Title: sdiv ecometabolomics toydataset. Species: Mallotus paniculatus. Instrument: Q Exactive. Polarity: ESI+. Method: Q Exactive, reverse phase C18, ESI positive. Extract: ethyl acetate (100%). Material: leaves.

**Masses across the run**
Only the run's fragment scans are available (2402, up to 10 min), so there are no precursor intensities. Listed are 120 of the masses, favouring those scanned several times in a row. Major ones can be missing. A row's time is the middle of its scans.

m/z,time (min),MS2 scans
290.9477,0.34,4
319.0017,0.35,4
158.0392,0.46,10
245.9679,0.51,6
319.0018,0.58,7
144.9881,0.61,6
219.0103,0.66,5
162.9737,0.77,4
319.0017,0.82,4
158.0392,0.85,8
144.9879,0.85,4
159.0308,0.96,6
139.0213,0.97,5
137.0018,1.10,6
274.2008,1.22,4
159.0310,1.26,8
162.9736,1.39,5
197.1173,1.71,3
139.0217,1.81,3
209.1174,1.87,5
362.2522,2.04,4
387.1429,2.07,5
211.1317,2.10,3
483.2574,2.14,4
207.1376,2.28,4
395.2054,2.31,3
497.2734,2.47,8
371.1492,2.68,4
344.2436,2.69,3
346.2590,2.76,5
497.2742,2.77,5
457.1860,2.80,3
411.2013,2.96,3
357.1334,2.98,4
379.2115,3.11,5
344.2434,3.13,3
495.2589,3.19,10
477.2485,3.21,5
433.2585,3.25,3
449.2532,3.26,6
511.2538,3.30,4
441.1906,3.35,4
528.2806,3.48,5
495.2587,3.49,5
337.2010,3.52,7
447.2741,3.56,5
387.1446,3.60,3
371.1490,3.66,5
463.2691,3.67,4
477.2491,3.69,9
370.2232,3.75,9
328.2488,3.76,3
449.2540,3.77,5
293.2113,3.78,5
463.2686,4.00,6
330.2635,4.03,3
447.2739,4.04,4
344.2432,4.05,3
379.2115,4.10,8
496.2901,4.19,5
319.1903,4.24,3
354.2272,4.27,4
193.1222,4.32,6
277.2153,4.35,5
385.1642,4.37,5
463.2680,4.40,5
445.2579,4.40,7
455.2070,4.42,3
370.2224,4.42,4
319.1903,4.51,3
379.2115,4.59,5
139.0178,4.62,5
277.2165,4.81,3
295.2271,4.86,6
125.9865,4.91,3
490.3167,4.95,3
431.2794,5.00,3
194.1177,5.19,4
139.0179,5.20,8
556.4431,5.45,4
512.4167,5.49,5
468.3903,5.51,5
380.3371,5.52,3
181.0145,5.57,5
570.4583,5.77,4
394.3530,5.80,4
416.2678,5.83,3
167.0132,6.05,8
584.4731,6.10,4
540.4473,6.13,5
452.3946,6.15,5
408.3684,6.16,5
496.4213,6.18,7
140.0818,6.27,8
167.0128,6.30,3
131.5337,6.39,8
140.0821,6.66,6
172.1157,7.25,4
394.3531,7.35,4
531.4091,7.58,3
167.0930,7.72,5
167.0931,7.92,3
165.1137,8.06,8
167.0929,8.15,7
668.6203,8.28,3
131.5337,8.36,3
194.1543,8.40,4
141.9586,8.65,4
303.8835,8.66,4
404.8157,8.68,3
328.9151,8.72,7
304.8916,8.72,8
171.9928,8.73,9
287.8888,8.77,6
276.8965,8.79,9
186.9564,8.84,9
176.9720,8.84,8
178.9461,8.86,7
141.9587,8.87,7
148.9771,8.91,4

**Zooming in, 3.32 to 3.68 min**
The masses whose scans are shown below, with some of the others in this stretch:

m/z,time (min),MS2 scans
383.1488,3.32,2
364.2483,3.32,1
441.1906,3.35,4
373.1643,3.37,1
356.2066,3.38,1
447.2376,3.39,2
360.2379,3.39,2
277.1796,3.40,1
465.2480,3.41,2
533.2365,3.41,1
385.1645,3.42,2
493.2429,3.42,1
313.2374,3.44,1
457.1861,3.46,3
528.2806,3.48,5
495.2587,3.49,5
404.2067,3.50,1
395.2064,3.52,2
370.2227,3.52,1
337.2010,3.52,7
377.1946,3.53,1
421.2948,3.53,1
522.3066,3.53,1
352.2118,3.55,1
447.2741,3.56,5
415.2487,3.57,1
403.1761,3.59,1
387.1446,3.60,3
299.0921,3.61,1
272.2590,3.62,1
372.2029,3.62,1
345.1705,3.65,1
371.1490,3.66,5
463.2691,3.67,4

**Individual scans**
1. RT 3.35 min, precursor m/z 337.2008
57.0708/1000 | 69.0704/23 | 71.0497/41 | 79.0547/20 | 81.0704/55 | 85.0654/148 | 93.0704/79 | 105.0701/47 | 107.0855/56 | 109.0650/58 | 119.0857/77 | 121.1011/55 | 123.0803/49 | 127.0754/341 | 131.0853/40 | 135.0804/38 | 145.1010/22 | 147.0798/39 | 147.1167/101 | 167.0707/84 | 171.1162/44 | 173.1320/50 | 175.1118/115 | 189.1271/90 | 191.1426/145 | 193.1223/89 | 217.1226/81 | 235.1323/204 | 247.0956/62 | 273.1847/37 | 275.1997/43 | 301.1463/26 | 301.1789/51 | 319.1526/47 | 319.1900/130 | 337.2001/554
Ion formula C19H29O5+; adduct and structure open.
Fragment ions:
57.0708 C4H9+
71.0497 C4H7O+
81.0704 C6H9+
85.0654 C5H9O+
93.0704 C7H9+
105.0701 C8H9+
107.0855 C8H11+
109.0650 C7H9O+
119.0857 C9H11+
121.1011 C9H13+
123.0803 C8H11O+
127.0754 C7H11O2+
147.1167 C11H15+
167.0707 C9H11O3+
173.1320 C13H17+
175.1118 C12H15O+
189.1271 C13H17O+
191.1426 C13H19O+
193.1223 C12H17O2+
217.1226 C14H17O2+
235.1323 C14H19O3+
275.1997 C18H27O2+
301.1789 C19H25O3+
319.1900 C19H27O4+
337.2001 C19H29O5+ (precursor)

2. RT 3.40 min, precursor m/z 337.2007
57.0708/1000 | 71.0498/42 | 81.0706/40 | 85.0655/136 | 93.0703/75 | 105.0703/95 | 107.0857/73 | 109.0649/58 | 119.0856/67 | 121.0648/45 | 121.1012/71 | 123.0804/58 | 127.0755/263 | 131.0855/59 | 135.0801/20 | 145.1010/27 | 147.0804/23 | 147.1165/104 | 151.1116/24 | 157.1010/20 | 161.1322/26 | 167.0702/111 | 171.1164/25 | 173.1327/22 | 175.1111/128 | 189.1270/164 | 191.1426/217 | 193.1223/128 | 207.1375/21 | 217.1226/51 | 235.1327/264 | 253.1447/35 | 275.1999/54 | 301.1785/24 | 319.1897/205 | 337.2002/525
Ion formula C19H29O5+; adduct and structure open.
Fragment ions:
57.0708 C4H9+
71.0498 C4H7O+
85.0655 C5H9O+
93.0703 C7H9+
105.0703 C8H9+
107.0857 C8H11+
109.0649 C7H9O+
119.0856 C9H11+
121.0648 C8H9O+
121.1012 C9H13+
123.0804 C8H11O+
127.0755 C7H11O2+
131.0855 C10H11+
147.1165 C11H15+
167.0702 C9H11O3+
189.1270 C13H17O+
191.1426 C13H19O+
193.1223 C12H17O2+
217.1226 C14H17O2+
235.1327 C14H19O3+
275.1999 C18H27O2+
319.1897 C19H27O4+
337.2002 C19H29O5+ (precursor)

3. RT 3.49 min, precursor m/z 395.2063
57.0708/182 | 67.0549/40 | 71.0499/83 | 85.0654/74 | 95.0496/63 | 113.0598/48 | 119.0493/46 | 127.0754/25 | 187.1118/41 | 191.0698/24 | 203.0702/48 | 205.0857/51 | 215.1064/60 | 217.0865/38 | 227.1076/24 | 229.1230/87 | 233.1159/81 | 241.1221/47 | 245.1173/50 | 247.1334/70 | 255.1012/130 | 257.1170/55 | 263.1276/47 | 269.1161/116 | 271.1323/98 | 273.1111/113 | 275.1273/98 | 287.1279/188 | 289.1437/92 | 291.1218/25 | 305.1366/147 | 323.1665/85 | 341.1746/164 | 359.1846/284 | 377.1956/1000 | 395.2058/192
Ion C21H31O7+, likely [M+H]+ of C21H30O7; structure open.
Fragment ions:
57.0708 C4H9+
67.0549 C5H7+
71.0499 C4H7O+
85.0654 C5H9O+
95.0496 C6H7O+
113.0598 C6H9O2+
119.0493 C8H7O+
187.1118 C13H15O+
203.0702 C12H11O3+
205.0857 C12H13O3+
215.1064 C14H15O2+
229.1230 C15H17O2+
245.1173 C15H17O3+
247.1334 C15H19O3+
263.1276 C15H19O4+
275.1273 C16H19O4+
289.1437 C17H21O4+
323.1665 C21H23O3+
341.1746 C21H25O4+
359.1846 C21H27O5+
377.1956 C21H29O6+
395.2058 C21H31O7+ (precursor)

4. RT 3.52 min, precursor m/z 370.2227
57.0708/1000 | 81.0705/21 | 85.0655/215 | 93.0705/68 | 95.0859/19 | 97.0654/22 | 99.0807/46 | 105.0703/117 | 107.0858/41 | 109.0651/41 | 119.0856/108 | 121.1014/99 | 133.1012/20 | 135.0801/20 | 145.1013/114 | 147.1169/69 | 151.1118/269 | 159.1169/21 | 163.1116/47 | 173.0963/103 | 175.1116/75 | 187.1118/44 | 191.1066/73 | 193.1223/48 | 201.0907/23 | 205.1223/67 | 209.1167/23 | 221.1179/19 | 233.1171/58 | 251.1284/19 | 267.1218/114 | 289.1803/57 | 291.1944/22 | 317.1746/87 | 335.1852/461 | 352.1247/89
Ion C19H32NO6+, likely [M+NH4]+ of C19H28O6; structure open.
Fragment ions:
57.0708 C4H9+
85.0655 C5H9O+
93.0705 C7H9+
99.0807 C6H11O+
105.0703 C8H9+
107.0858 C8H11+
109.0651 C7H9O+
119.0856 C9H11+
121.1014 C9H13+
145.1013 C11H13+
147.1169 C11H15+
151.1118 C10H15O+
163.1116 C11H15O+
173.0963 C12H13O+
175.1116 C12H15O+
187.1118 C13H15O+
191.1066 C12H15O2+
193.1223 C12H17O2+
205.1223 C13H17O2+
289.1803 C18H25O3+
317.1746 C19H25O4+
335.1852 C19H27O5+

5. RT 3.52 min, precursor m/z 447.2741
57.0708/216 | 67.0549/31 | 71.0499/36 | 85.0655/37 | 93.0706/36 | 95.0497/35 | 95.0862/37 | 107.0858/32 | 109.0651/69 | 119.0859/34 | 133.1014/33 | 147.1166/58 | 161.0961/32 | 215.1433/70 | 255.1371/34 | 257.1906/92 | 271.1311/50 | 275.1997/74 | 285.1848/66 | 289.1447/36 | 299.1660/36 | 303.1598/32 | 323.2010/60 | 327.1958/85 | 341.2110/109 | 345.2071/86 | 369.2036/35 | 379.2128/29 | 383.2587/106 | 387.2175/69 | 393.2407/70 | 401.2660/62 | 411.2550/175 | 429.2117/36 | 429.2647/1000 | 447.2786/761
Mass differences fit H2O to 429.2647, 2 H2O to 411.2550, CH2O2 + H2O to 383.2587. Fragments with one fitting formula: 147.1166 C11H15+, 57.0708 C4H9+. Formula candidates: C27H35N4O2+ 0.21. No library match.

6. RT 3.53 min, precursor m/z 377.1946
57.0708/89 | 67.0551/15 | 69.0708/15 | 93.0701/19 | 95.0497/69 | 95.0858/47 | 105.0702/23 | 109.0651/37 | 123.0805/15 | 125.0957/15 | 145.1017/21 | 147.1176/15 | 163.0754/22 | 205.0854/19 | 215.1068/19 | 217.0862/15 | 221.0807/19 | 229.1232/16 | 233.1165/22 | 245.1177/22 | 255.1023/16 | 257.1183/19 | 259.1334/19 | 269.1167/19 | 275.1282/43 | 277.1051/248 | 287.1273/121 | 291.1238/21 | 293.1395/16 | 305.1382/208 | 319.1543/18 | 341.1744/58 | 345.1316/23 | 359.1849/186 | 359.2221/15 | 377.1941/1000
Elutes with scan 3, and the two masses fit one molecule, C21H30O7, as [M+H]+ there and [M+H-H2O]+ here. Without that clue: Mass differences fit H2O to 359.1849, 2 H2O to 341.1744. Fragments with one fitting formula: 147.1176 C11H15+, 145.1017 C11H13+, 105.0702 C8H9+, 95.0858 C7H11+, 95.0497 C6H7O+, 93.0701 C7H9+, 69.0708 C5H9+, 67.0551 C5H7+, 57.0708 C4H9+. Formula: undetermined. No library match.

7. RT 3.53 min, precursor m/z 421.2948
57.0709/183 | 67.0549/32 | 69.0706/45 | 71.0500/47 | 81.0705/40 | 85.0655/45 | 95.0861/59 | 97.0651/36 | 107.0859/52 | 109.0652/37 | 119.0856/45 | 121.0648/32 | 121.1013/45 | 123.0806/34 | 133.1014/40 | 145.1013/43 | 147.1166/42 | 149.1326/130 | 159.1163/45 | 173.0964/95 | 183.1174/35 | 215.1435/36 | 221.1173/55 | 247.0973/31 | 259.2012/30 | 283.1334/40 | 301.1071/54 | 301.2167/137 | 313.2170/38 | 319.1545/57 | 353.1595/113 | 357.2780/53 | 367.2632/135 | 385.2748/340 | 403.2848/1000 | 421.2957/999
Ion formula probably C25H41O5+.
Fragment ions:
57.0709 C4H9+
69.0706 C5H9+
71.0500 C4H7O+
85.0655 C5H9O+
95.0861 C7H11+
107.0859 C8H11+
119.0856 C9H11+
121.1013 C9H13+
145.1013 C11H13+
147.1166 C11H15+
149.1326 C11H17+
159.1163 C12H15+
173.0964 C12H13O+
221.1173 C13H17O3+
301.2167 C20H29O2+
357.2780 C24H37O2+
367.2632 C25H35O2+
385.2748 C25H37O3+
403.2848 C25H39O4+
421.2957 C25H41O5+ (precursor)

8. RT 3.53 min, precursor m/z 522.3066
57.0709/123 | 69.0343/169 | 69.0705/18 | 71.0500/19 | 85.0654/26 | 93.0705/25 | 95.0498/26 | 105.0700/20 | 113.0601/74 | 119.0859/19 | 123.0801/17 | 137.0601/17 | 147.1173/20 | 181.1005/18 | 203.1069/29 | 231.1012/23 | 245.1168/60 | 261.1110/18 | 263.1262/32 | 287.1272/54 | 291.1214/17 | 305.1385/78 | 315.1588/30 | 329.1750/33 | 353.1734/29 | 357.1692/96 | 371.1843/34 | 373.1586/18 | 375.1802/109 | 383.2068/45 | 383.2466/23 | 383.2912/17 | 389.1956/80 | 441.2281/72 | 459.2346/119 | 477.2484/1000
Mass differences fit C2H7N to 477.2484. Fragments with one fitting formula: 69.0343 C4H5O+, 57.0709 C4H9+. Formula: undetermined. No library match.

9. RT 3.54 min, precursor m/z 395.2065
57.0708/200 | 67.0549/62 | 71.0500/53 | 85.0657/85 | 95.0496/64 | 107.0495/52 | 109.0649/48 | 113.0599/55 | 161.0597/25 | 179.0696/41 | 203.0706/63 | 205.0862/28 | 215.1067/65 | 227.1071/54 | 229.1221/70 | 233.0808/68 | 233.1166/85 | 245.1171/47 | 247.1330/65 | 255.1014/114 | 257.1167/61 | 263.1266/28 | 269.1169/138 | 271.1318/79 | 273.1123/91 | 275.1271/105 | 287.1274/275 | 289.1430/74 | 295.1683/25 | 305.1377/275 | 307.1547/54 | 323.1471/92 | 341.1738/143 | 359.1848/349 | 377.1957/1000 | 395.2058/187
Ion C21H31O7+, likely [M+H]+ of C21H30O7; structure open.
Fragment ions:
57.0708 C4H9+
67.0549 C5H7+
71.0500 C4H7O+
85.0657 C5H9O+
95.0496 C6H7O+
107.0495 C7H7O+
109.0649 C7H9O+
113.0599 C6H9O2+
203.0706 C12H11O3+
215.1067 C14H15O2+
229.1221 C15H17O2+
233.0808 C13H13O4+
233.1166 C14H17O3+
245.1171 C15H17O3+
247.1330 C15H19O3+
275.1271 C16H19O4+
289.1430 C17H21O4+
305.1377 C17H21O5+
307.1547 C17H23O5+
341.1738 C21H25O4+
359.1848 C21H27O5+
377.1957 C21H29O6+
395.2058 C21H31O7+ (precursor)

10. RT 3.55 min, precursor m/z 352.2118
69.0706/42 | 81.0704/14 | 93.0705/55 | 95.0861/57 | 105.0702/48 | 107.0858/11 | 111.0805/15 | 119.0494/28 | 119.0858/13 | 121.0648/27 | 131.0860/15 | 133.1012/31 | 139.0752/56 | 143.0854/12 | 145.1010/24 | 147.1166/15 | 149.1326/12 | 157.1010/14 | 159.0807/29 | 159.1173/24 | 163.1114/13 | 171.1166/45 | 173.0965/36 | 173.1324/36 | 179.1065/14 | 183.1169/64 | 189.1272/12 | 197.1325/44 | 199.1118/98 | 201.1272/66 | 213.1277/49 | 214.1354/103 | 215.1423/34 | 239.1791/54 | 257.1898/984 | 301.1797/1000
Ion formula probably C19H30NO5+.
Fragment ions:
69.0706 C5H9+
93.0705 C7H9+
95.0861 C7H11+
105.0702 C8H9+
139.0752 C8H11O2+
171.1166 C13H15+
183.1169 C14H15+
201.1272 C14H17O+
214.1354 C15H18O+•
239.1791 C18H23+
257.1898 C18H25O+

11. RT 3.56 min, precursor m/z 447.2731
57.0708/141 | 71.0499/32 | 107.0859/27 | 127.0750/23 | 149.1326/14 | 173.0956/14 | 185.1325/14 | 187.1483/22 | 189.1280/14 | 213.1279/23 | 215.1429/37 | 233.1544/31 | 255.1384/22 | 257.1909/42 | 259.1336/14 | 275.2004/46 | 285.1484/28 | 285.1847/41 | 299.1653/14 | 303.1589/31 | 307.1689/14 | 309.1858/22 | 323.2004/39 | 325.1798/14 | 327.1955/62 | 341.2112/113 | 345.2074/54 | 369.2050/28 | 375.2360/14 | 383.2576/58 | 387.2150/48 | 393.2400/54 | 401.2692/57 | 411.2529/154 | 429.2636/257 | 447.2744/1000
Ion C26H39O6+, likely [M+H]+ of C26H38O6; structure open.
Fragment ions:
57.0708 C4H9+
71.0499 C4H7O+
107.0859 C8H11+
127.0750 C7H11O2+
149.1326 C11H17+
173.0956 C12H13O+
185.1325 C14H17+
187.1483 C14H19+
189.1280 C13H17O+
213.1279 C15H17O+
215.1429 C15H19O+
233.1544 C15H21O2+
255.1384 C17H19O2+
257.1909 C18H25O+
259.1336 C16H19O3+
275.2004 C18H27O2+
285.1484 C18H21O3+
285.1847 C19H25O2+
299.1653 C19H23O3+
303.1589 C18H23O4+
327.1955 C21H27O3+
341.2112 C22H29O3+
345.2074 C21H29O4+
369.2050 C23H29O4+
383.2576 C25H35O3+
401.2692 C25H37O4+
411.2529 C26H35O4+
429.2636 C26H37O5+
447.2744 C26H39O6+ (precursor)

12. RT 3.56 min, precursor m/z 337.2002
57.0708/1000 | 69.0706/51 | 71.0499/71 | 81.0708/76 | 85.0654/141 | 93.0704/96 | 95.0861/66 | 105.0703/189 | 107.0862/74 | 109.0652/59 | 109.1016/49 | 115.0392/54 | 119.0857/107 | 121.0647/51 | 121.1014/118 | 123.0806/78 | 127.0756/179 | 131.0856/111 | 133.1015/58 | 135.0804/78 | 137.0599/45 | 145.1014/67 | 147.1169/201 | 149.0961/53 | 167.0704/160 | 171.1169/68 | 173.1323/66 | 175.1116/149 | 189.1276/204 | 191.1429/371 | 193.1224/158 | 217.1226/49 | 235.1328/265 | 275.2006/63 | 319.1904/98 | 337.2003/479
Ion formula C19H29O5+; adduct and structure open.
Fragment ions:
57.0708 C4H9+
69.0706 C5H9+
71.0499 C4H7O+
81.0708 C6H9+
85.0654 C5H9O+
93.0704 C7H9+
95.0861 C7H11+
105.0703 C8H9+
107.0862 C8H11+
109.0652 C7H9O+
109.1016 C8H13+
115.0392 C5H7O3+
119.0857 C9H11+
121.0647 C8H9O+
121.1014 C9H13+
123.0806 C8H11O+
127.0756 C7H11O2+
131.0856 C10H11+
133.1015 C10H13+
135.0804 C9H11O+
137.0599 C8H9O2+
145.1014 C11H13+
147.1169 C11H15+
149.0961 C10H13O+
167.0704 C9H11O3+
171.1169 C13H15+
173.1323 C13H17+
175.1116 C12H15O+
189.1276 C13H17O+
191.1429 C13H19O+
193.1224 C12H17O2+
217.1226 C14H17O2+
235.1328 C14H19O3+
275.2006 C18H27O2+
319.1904 C19H27O4+
337.2003 C19H29O5+ (precursor)

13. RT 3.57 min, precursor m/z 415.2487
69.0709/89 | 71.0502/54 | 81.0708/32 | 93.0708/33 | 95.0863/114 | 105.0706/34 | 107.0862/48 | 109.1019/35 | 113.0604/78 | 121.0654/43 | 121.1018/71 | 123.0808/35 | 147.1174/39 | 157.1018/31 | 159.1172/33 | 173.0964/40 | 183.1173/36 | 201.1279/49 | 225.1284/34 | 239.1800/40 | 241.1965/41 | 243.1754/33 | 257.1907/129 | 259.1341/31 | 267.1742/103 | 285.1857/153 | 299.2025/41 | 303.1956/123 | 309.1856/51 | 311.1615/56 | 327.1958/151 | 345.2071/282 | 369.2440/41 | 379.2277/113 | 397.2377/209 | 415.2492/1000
Ion formula C25H35O5+; adduct and structure open.
Fragment ions:
69.0709 C5H9+
71.0502 C4H7O+
81.0708 C6H9+
93.0708 C7H9+
95.0863 C7H11+
105.0706 C8H9+
107.0862 C8H11+
109.1019 C8H13+
113.0604 C6H9O2+
121.0654 C8H9O+
121.1018 C9H13+
123.0808 C8H11O+
147.1174 C11H15+
157.1018 C12H13+
159.1172 C12H15+
173.0964 C12H13O+
183.1173 C14H15+
201.1279 C14H17O+
225.1284 C16H17O+
239.1800 C18H23+
241.1965 C18H25+
243.1754 C17H23O+
257.1907 C18H25O+
259.1341 C16H19O3+
267.1742 C19H23O+
285.1857 C19H25O2+
299.2025 C20H27O2+
303.1956 C19H27O3+
309.1856 C21H25O2+
327.1958 C21H27O3+
345.2071 C21H29O4+
369.2440 C24H33O3+
379.2277 C25H31O3+
397.2377 C25H33O4+
415.2492 C25H35O5+ (precursor)

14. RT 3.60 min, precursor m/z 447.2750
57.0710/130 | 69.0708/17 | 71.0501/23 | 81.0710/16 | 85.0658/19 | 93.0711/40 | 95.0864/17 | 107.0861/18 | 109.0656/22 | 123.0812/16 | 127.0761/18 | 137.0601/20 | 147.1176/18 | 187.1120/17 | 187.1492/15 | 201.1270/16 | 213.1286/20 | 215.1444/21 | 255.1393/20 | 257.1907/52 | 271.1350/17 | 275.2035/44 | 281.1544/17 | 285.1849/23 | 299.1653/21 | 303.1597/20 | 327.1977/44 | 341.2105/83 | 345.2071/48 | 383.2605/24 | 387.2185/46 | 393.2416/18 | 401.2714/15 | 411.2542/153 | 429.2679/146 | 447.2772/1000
Ion C26H39O6+, likely [M+H]+ of C26H38O6; structure open.
Fragment ions:
57.0710 C4H9+
69.0708 C5H9+
71.0501 C4H7O+
81.0710 C6H9+
85.0658 C5H9O+
93.0711 C7H9+
95.0864 C7H11+
107.0861 C8H11+
109.0656 C7H9O+
123.0812 C8H11O+
127.0761 C7H11O2+
137.0601 C8H9O2+
147.1176 C11H15+
187.1120 C13H15O+
187.1492 C14H19+
201.1270 C14H17O+
213.1286 C15H17O+
215.1444 C15H19O+
255.1393 C17H19O2+
257.1907 C18H25O+
271.1350 C17H19O3+
285.1849 C19H25O2+
299.1653 C19H23O3+
303.1597 C18H23O4+
327.1977 C21H27O3+
341.2105 C22H29O3+
345.2071 C21H29O4+
383.2605 C25H35O3+
387.2185 C23H31O5+
393.2416 C26H33O3+
401.2714 C25H37O4+
411.2542 C26H35O4+
447.2772 C26H39O6+ (precursor)

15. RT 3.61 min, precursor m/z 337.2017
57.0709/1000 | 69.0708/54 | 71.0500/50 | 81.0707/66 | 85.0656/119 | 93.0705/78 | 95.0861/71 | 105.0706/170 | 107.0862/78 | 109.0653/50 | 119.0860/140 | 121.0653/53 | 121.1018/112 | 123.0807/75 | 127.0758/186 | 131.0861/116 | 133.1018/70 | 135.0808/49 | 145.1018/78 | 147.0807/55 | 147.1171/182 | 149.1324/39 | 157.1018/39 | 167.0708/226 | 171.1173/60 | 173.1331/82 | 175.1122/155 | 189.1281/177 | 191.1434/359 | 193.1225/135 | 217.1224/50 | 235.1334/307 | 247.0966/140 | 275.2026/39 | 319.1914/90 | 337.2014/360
Ion formula C19H29O5+; adduct and structure open.
Fragment ions:
57.0709 C4H9+
69.0708 C5H9+
71.0500 C4H7O+
81.0707 C6H9+
85.0656 C5H9O+
93.0705 C7H9+
95.0861 C7H11+
105.0706 C8H9+
107.0862 C8H11+
109.0653 C7H9O+
119.0860 C9H11+
121.0653 C8H9O+
121.1018 C9H13+
123.0807 C8H11O+
127.0758 C7H11O2+
131.0861 C10H11+
133.1018 C10H13+
135.0808 C9H11O+
145.1018 C11H13+
147.0807 C10H11O+
147.1171 C11H15+
167.0708 C9H11O3+
171.1173 C13H15+
173.1331 C13H17+
175.1122 C12H15O+
189.1281 C13H17O+
191.1434 C13H19O+
193.1225 C12H17O2+
217.1224 C14H17O2+
235.1334 C14H19O3+
319.1914 C19H27O4+
337.2014 C19H29O5+ (precursor)

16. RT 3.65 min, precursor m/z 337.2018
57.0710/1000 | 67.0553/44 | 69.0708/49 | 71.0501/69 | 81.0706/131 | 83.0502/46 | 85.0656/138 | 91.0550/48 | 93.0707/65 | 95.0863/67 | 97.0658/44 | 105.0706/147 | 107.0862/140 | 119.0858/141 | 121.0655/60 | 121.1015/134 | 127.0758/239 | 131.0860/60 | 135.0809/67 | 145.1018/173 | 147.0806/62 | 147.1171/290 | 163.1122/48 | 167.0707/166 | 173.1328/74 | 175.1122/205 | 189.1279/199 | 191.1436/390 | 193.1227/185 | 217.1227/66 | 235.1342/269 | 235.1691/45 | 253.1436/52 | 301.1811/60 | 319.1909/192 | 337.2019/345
Ion formula C19H29O5+; adduct and structure open.
Fragment ions:
57.0710 C4H9+
67.0553 C5H7+
69.0708 C5H9+
71.0501 C4H7O+
81.0706 C6H9+
83.0502 C5H7O+
85.0656 C5H9O+
91.0550 C7H7+
93.0707 C7H9+
95.0863 C7H11+
97.0658 C6H9O+
105.0706 C8H9+
107.0862 C8H11+
119.0858 C9H11+
121.0655 C8H9O+
121.1015 C9H13+
127.0758 C7H11O2+
131.0860 C10H11+
135.0809 C9H11O+
145.1018 C11H13+
147.0806 C10H11O+
147.1171 C11H15+
163.1122 C11H15O+
167.0707 C9H11O3+
173.1328 C13H17+
175.1122 C12H15O+
189.1279 C13H17O+
191.1436 C13H19O+
193.1227 C12H17O2+
217.1227 C14H17O2+
235.1342 C14H19O3+
235.1691 C15H23O2+
253.1436 C14H21O4+
301.1811 C19H25O3+
319.1909 C19H27O4+
337.2019 C19H29O5+ (precursor)

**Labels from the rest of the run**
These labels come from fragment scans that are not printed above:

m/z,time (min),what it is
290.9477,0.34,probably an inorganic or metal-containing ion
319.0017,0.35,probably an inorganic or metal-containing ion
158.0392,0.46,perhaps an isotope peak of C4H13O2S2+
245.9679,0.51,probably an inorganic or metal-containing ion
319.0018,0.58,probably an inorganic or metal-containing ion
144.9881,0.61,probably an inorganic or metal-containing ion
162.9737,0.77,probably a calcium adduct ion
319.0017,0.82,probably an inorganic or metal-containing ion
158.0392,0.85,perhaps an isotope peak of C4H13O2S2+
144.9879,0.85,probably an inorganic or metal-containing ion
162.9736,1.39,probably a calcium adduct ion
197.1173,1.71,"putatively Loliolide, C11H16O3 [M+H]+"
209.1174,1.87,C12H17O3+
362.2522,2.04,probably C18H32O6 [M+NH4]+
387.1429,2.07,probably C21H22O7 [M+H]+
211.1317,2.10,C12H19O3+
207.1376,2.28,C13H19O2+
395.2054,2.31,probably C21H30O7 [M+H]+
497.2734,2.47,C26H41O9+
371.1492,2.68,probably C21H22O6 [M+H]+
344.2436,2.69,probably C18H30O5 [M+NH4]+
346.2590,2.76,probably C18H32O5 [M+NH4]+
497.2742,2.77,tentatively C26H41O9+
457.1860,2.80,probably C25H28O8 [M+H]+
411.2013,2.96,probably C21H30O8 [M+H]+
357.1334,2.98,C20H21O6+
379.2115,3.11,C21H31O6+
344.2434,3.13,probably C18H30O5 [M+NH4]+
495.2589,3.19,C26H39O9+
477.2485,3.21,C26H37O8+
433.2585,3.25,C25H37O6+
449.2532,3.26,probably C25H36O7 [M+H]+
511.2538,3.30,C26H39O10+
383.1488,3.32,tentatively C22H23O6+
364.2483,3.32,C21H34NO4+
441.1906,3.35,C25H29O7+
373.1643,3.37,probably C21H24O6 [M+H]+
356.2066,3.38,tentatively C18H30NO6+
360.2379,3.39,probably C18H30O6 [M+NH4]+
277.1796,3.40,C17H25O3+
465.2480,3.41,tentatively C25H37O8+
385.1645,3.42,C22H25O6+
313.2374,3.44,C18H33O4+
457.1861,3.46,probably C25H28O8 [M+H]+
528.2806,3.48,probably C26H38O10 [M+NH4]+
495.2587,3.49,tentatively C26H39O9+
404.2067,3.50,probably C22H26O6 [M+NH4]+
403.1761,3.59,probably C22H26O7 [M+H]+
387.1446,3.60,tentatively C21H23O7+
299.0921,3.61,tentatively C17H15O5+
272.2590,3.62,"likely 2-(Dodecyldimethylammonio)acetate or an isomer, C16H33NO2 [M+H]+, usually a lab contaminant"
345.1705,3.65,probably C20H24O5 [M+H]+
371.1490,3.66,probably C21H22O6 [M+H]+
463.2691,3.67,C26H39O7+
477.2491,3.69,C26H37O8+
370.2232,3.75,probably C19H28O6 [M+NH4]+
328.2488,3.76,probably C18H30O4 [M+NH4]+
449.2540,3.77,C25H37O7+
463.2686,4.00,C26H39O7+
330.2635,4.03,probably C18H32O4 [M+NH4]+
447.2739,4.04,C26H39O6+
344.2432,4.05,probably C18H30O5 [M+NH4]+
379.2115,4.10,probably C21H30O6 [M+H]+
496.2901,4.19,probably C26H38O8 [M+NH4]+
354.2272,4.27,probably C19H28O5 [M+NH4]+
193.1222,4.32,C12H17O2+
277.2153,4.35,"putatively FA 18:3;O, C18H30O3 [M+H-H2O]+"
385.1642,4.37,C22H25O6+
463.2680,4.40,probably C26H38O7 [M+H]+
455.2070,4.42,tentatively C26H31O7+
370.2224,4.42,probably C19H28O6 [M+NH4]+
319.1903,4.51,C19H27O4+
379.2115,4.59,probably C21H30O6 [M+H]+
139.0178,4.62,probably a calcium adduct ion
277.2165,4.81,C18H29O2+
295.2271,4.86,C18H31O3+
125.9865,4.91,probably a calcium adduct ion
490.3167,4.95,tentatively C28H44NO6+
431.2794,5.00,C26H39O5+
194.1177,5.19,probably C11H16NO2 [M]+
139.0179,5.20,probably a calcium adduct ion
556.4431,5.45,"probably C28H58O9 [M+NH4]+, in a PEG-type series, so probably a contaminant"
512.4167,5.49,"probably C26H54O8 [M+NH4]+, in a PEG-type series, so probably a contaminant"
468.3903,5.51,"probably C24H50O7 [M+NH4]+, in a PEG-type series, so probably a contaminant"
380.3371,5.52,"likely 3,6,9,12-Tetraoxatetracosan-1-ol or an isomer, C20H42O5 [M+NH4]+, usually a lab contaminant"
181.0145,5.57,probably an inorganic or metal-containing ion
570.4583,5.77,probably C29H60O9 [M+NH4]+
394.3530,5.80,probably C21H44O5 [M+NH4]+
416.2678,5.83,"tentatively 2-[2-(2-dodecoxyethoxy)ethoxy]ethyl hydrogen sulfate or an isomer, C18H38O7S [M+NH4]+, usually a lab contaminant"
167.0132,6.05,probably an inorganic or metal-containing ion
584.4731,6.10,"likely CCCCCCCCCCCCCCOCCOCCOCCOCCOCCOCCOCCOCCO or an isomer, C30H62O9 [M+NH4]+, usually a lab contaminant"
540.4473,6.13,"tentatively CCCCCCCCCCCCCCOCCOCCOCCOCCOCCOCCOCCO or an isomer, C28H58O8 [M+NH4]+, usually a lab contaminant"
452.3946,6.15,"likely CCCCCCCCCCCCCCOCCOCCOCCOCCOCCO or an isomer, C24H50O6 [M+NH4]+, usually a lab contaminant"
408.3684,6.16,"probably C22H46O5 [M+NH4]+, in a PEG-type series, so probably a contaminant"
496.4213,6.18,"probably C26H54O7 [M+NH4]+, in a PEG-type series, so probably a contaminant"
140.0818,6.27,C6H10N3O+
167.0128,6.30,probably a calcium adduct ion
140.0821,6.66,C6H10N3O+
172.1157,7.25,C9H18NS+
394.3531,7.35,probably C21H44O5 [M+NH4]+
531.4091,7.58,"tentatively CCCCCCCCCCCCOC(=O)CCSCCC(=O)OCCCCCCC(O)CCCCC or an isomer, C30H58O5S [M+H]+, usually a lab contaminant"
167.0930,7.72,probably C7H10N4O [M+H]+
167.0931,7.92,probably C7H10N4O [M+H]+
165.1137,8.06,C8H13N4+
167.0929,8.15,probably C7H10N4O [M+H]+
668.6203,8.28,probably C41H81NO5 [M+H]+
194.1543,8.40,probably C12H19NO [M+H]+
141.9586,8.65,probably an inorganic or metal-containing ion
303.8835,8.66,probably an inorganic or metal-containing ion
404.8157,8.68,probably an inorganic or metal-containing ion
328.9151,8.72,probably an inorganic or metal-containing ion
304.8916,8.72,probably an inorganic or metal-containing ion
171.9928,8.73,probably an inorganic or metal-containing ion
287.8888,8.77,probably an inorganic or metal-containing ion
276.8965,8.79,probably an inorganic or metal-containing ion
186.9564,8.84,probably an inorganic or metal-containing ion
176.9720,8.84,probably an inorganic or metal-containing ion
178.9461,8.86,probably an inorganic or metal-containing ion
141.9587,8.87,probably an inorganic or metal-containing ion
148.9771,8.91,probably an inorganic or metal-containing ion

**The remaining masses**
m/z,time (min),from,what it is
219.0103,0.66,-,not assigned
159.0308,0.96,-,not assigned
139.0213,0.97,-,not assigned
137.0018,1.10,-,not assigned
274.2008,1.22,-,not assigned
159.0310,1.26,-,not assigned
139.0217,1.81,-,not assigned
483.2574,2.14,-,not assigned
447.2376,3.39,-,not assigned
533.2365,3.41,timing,probably [M+Na]+ of the molecule that gives 528.2806 (C26H38O10)
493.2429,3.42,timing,probably [M+H-H2O]+ of the molecule that gives 528.2806 (C26H38O10)
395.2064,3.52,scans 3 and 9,probably C21H30O7 [M+H]+
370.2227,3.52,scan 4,probably C19H28O6 [M+NH4]+
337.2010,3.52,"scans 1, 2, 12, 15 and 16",C19H29O5+
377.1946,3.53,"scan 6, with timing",probably [M+H-H2O]+ of the molecule that gives 395.2064 (C21H30O7)
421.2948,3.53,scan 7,tentatively C25H41O5+
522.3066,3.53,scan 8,not assigned
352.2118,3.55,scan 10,tentatively C19H30NO5+
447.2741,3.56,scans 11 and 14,probably C26H38O6 [M+H]+
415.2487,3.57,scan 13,C25H35O5+
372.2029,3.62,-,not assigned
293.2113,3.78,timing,probably [M+H-H2O]+ of the molecule that gives 328.2488 (C18H30O4)
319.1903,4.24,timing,probably [M+H-H2O]+ of the molecule that gives 354.2272 (C19H28O5)
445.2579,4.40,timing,probably [M+H-H2O]+ of the molecule that gives 463.2680 (C26H38O7)
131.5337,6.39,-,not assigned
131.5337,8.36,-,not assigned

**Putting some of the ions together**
- At 3.48 min, 3 masses probably come from one molecule, C26H38O10: 528.2806 [M+NH4]+, 533.2365 [M+Na]+ and 493.2429 [M+H-H2O]+.
- At 3.52 min, 2 masses probably come from one molecule, C21H30O7: 395.2064 [M+H]+ and 377.1946 [M+H-H2O]+.
- At 3.76 min, 2 masses probably come from one molecule, C18H30O4: 328.2488 [M+NH4]+ and 293.2113 [M+H-H2O]+.
- At 4.27 min, 2 masses probably come from one molecule, C19H28O5: 354.2272 [M+NH4]+ and 319.1903 [M+H-H2O]+.
- At 4.40 min, 2 masses probably come from one molecule, C26H38O7: 463.2680 [M+H]+ and 445.2579 [M+H-H2O]+.